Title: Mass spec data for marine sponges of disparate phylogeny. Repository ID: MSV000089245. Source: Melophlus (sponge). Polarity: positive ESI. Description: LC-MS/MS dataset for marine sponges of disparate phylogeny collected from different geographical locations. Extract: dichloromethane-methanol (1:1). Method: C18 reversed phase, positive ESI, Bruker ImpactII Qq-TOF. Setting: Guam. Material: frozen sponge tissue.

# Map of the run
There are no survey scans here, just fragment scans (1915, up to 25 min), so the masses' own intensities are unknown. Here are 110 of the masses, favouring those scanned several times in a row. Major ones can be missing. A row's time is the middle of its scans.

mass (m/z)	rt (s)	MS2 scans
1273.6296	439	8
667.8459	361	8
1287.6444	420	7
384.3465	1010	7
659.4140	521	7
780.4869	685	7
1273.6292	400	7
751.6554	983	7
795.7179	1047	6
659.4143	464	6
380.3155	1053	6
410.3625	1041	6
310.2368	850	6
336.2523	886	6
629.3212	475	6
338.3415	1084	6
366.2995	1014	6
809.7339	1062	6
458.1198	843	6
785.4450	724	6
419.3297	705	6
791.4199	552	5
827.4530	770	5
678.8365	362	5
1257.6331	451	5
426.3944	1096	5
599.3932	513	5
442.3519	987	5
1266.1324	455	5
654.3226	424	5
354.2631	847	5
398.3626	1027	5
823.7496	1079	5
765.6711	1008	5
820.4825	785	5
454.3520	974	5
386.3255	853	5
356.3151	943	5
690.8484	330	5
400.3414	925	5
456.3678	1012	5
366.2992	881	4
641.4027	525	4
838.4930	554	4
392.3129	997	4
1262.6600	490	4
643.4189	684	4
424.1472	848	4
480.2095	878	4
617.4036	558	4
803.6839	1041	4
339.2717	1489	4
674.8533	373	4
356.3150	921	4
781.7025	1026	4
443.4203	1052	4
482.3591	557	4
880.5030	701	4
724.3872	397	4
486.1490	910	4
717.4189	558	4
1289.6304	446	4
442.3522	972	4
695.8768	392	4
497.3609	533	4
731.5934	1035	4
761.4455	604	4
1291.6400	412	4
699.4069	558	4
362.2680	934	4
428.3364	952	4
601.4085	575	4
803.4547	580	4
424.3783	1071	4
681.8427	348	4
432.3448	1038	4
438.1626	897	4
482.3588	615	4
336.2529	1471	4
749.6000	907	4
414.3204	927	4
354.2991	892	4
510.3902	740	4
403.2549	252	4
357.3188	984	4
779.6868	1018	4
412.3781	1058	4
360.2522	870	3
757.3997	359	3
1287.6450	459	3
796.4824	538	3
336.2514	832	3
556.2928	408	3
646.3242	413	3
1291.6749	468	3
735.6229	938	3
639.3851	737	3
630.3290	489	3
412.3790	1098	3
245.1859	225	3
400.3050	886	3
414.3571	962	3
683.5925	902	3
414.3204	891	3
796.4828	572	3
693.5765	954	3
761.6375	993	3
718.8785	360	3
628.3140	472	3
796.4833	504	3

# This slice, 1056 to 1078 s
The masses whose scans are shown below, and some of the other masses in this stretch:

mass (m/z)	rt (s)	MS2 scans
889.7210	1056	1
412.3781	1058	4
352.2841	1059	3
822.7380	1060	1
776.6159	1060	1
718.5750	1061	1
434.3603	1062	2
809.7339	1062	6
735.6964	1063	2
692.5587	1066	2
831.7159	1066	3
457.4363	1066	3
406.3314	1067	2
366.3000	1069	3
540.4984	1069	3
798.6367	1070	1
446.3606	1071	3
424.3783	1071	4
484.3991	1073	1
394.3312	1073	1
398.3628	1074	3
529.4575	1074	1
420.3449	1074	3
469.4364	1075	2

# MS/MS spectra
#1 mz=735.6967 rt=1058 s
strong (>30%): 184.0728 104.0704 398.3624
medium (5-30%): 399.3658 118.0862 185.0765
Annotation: By mass alone: 118.0862 C5H12NO2+, 104.0704 C4H10NO2+.

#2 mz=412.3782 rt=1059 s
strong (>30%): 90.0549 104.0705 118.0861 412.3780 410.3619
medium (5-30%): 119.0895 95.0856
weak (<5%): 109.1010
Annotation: Level 3: related to FA 22:1 amide of valine, with -C2H2 (-26.0157 Da). That gives C25H49NO3 ([M+H]+). The link is tentative.
Peak assignments:
412.3780: C25H50NO3+ (precursor)
118.0861: C5H12NO2+
109.1010: C8H13+
95.0856: C7H11+
90.0549: C3H8NO2+

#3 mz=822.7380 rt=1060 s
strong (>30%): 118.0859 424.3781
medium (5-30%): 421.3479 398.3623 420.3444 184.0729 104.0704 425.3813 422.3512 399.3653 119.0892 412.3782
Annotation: By mass alone: 118.0859 C5H12NO2+, 104.0704 C4H10NO2+.

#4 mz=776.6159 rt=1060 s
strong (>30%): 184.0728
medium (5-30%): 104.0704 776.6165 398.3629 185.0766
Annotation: Fragments are those of a phosphatidylcholine. Mass fits PC 35:0, C43H86NO8P, as [M+H]+.
Peak assignments:
776.6165: C43H87NO8P+ (precursor)
398.3629: C24H48NO3+
184.0728: C5H15NO4P+
104.0704: C4H10NO2+

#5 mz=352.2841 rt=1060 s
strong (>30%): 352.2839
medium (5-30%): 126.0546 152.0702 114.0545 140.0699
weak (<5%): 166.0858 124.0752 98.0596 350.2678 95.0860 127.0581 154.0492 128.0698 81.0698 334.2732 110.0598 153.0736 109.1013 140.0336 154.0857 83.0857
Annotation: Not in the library, but it fragments like a known compound (CCCCCCCCCCCCCC(=O)c1c(O)c(C)n(C)c1O) offset by +14.0157 = +CH2. That gives C21H37NO3 ([M+H]+). Reads as one more CH2 (methylated form or homolog).
Peak assignments:
352.2839: C21H38NO3+ (precursor)
334.2732: C21H36NO2+ (H2O lost)
166.0858: C9H12NO2+ (C12H26O lost)
154.0857: C8H12NO2+ (C13H26O lost)
154.0492: C7H8NO3+ (C14H30 lost)
152.0702: C8H10NO2+
140.0699: C7H10NO2+
140.0336: C6H6NO3+
128.0698: C6H10NO2+
126.0546: C6H8NO2+
124.0752: C7H10NO+
114.0545: C5H8NO2+
110.0598: C6H8NO+
109.1013: C8H13+
98.0596: C5H8NO+
95.0860: C7H11+
83.0857: C6H11+
81.0698: C6H9+

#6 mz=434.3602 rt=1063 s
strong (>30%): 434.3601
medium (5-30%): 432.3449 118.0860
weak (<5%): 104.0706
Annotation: Appears at about the same time as scan 2, and the two masses fit one molecule, C25H49NO3, as [M+H]+ there and [M+Na]+ here. That would make the ion C25H49NNaO3+.
Peak assignments:
434.3601: C25H49NNaO3+ (precursor)
118.0860: C5H12NO2+
104.0706: C4H10NO2+

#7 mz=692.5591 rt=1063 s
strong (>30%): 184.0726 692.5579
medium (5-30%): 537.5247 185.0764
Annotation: [M+H]+ of PC O-30:0, C38H78NO7P (rule-based lipid annotation).
Peak assignments:
692.5579: C38H79NO7P+ (precursor)
537.5247: C35H69O3+ (C3H10NO4P lost)
184.0726: C5H15NO4P+

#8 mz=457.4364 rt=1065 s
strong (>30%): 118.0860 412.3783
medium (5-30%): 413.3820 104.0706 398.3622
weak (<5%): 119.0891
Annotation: Mass differences fit C2H7N to 412.3783, C3H9N to 398.3622. By mass alone: 118.0860 C5H12NO2+, 104.0706 C4H10NO2+. Tentative formulas, best first: C27H57N2O3+, score 0.28.

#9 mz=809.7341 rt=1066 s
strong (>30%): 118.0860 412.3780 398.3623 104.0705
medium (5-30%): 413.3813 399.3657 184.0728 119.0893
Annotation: By mass alone: 118.0860 C5H12NO2+, 104.0705 C4H10NO2+.

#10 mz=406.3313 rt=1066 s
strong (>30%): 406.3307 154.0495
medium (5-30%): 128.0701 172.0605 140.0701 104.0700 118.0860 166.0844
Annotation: By mass alone: 154.0495 C7H8NO3+, 118.0860 C5H12NO2+, 104.0700 C4H10NO2+.

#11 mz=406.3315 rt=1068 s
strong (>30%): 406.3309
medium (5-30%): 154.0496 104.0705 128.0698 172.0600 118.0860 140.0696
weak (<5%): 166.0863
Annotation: By mass alone: 166.0863 C9H12NO2+, 154.0496 C7H8NO3+, 118.0860 C5H12NO2+, 104.0705 C4H10NO2+.

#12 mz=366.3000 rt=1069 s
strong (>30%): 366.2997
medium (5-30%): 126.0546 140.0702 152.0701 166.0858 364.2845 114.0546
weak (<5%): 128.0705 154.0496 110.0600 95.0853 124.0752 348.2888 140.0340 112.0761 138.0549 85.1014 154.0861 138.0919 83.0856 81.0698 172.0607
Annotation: C22H39NO3, [M+H]+, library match (level 2). SMILES CCCCCCCCCCCCCCCC(=O)c1c(O)c(C)n(C)c1O Branching and double-bond position are not determined by this spectrum.
Peak assignments:
366.2997: C22H40NO3+ (precursor)
348.2888: C22H38NO2+ (H2O lost)
166.0858: C9H12NO2+
154.0861: C8H12NO2+
152.0701: C8H10NO2+
140.0702: C7H10NO2+
138.0919: C8H12NO+
138.0549: C7H8NO2+
128.0705: C6H10NO2+
126.0546: C6H8NO2+
124.0752: C7H10NO+
114.0546: C5H8NO2+
112.0761: C6H10NO+
110.0600: C6H8NO+
95.0853: C7H11+
85.1014: C6H13+
83.0856: C6H11+
81.0698: C6H9+

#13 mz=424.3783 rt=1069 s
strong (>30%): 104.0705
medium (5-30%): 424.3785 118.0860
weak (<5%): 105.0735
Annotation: Best ion formula, uncertain: C26H50NO3+. (p = 0.57). Likely class: Carboxylic acids and derivatives.
Peak assignments:
424.3785: C26H50NO3+ (precursor)
118.0860: C5H12NO2+
104.0705: C4H10NO2+

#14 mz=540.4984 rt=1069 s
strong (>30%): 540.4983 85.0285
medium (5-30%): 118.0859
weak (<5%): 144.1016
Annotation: Best ion formula, uncertain: C33H66NO4+. (p = 0.82).
Peak assignments:
540.4983: C33H66NO4+ (precursor)
144.1016: C7H14NO2+
118.0859: C5H12NO2+
85.0285: C4H5O2+

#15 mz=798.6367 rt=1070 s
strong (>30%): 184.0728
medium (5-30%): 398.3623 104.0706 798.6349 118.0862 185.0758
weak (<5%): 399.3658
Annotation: [M+H]+ of PC O-38:3, C46H88NO7P (rule-based lipid annotation). Only the total of carbons and double bonds is known.
Peak assignments:
798.6349: C46H89NO7P+ (precursor)
398.3623: C24H48NO3+
184.0728: C5H15NO4P+
118.0862: C5H12NO2+
104.0706: C4H10NO2+

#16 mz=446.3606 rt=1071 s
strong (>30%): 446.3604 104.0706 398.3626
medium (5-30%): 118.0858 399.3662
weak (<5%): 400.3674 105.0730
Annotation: Tentative formulas, best first: C28H48NO3+, score 0.78. Top candidate: [M+H]+ of C28H47NO3. Assuming C28H48NO3+: peaks explained: 118.0858 C5H12NO2+, 104.0706 C4H10NO2+.

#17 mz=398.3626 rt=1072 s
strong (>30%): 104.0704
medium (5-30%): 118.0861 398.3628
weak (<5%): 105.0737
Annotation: Best ion formula, uncertain: C24H48NO3+. (p = 0.79).
Peak assignments:
398.3628: C24H48NO3+ (precursor)
118.0861: C5H12NO2+
104.0704: C4H10NO2+

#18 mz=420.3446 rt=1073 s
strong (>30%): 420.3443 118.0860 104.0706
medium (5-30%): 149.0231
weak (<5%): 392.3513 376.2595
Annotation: Likely formula C24H47NO3 ([M+Na]+, ion C24H47NNaO3+). (p = 0.73). Likely class: Carboxylic acids and derivatives. This ion alone may not settle the call.
Peak assignments:
420.3443: C24H47NNaO3+ (precursor)
118.0860: C5H12NO2+
104.0706: C4H10NO2+

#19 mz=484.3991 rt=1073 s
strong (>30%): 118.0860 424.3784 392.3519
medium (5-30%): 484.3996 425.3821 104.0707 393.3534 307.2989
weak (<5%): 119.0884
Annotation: Best ion formula, uncertain: C28H54NO5+. (p = 0.69). Likely class: Carboxylic acids and derivatives.
Peak assignments:
484.3996: C28H54NO5+ (precursor)
424.3784: C26H50NO3+ (C2H4O2 lost)
392.3519: C25H46NO2+ (C3H8O3 lost)
307.2989: C21H39O+ (C7H15NO4 lost)
118.0860: C5H12NO2+
104.0707: C4H10NO2+

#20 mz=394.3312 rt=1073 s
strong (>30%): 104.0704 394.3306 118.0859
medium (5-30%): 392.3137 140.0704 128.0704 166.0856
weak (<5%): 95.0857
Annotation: Likely formula C24H43NO3 ([M+H]+, ion C24H44NO3+). (p = 0.73).
Peak assignments:
394.3306: C24H44NO3+ (precursor)
166.0856: C9H12NO2+
140.0704: C7H10NO2+
128.0704: C6H10NO2+
118.0859: C5H12NO2+
104.0704: C4H10NO2+
95.0857: C7H11+

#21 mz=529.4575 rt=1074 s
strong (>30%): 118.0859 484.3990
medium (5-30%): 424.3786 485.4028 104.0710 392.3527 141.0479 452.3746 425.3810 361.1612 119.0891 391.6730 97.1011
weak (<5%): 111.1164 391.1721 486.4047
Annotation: Mass differences fit C2H7N to 484.3990. By mass alone: 118.0859 C5H12NO2+, 104.0710 C4H10NO2+, 97.1011 C7H13+. Tentative formulas, best first: C30H61N2O5+, score 0.23.

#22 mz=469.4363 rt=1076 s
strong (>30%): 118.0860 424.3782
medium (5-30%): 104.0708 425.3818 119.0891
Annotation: Best ion formula, uncertain: C28H57N2O3+. (p = 0.67).
Peak assignments:
424.3782: C26H50NO3+ (C2H7N lost)
118.0860: C5H12NO2+
104.0708: C4H10NO2+

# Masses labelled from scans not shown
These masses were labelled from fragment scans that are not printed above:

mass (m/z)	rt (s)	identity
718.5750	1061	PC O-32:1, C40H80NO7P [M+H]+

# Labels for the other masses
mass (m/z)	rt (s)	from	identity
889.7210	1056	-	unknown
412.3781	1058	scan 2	probably C25H49NO3 [M+H]+
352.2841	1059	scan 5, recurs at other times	probably C21H37NO3 [M+H]+ (perhaps background, or a peak's tail)
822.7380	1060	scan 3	unknown
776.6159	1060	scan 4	PC 35:0, C43H86NO8P [M+H]+
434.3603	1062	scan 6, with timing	probably [M+Na]+ of the molecule that gives 412.3781 (C25H49NO3)
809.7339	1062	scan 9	unknown
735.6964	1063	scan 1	unknown
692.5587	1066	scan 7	PC O-30:0, C38H78NO7P [M+H]+
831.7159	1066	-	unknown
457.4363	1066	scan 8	unknown
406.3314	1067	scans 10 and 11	unknown
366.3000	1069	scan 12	putatively CCCCCCCCCCCCCCCC(=O)c1c(O)c(C)n(C)c1O or an isomer, C22H39NO3 [M+H]+
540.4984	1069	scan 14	tentatively C33H66NO4+
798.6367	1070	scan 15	PC O-38:3, C46H88NO7P [M+H]+
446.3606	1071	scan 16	unknown
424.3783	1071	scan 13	tentatively C26H50NO3+
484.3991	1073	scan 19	tentatively C28H54NO5+
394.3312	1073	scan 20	probably C24H43NO3 [M+H]+
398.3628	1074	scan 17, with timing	probably [M+H]+ of the molecule that gives 420.3449 (C24H47NO3)
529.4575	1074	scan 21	unknown
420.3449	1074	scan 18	probably C24H47NO3 [M+Na]+
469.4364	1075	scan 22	tentatively C28H57N2O3+

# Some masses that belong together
- At 1058 s, 2 masses probably come from one molecule, C25H49NO3: 412.3781 [M+H]+ and 434.3603 [M+Na]+.
- At 1074 s, 2 masses probably come from one molecule, C24H47NO3: 420.3449 [M+Na]+ and 398.3628 [M+H]+.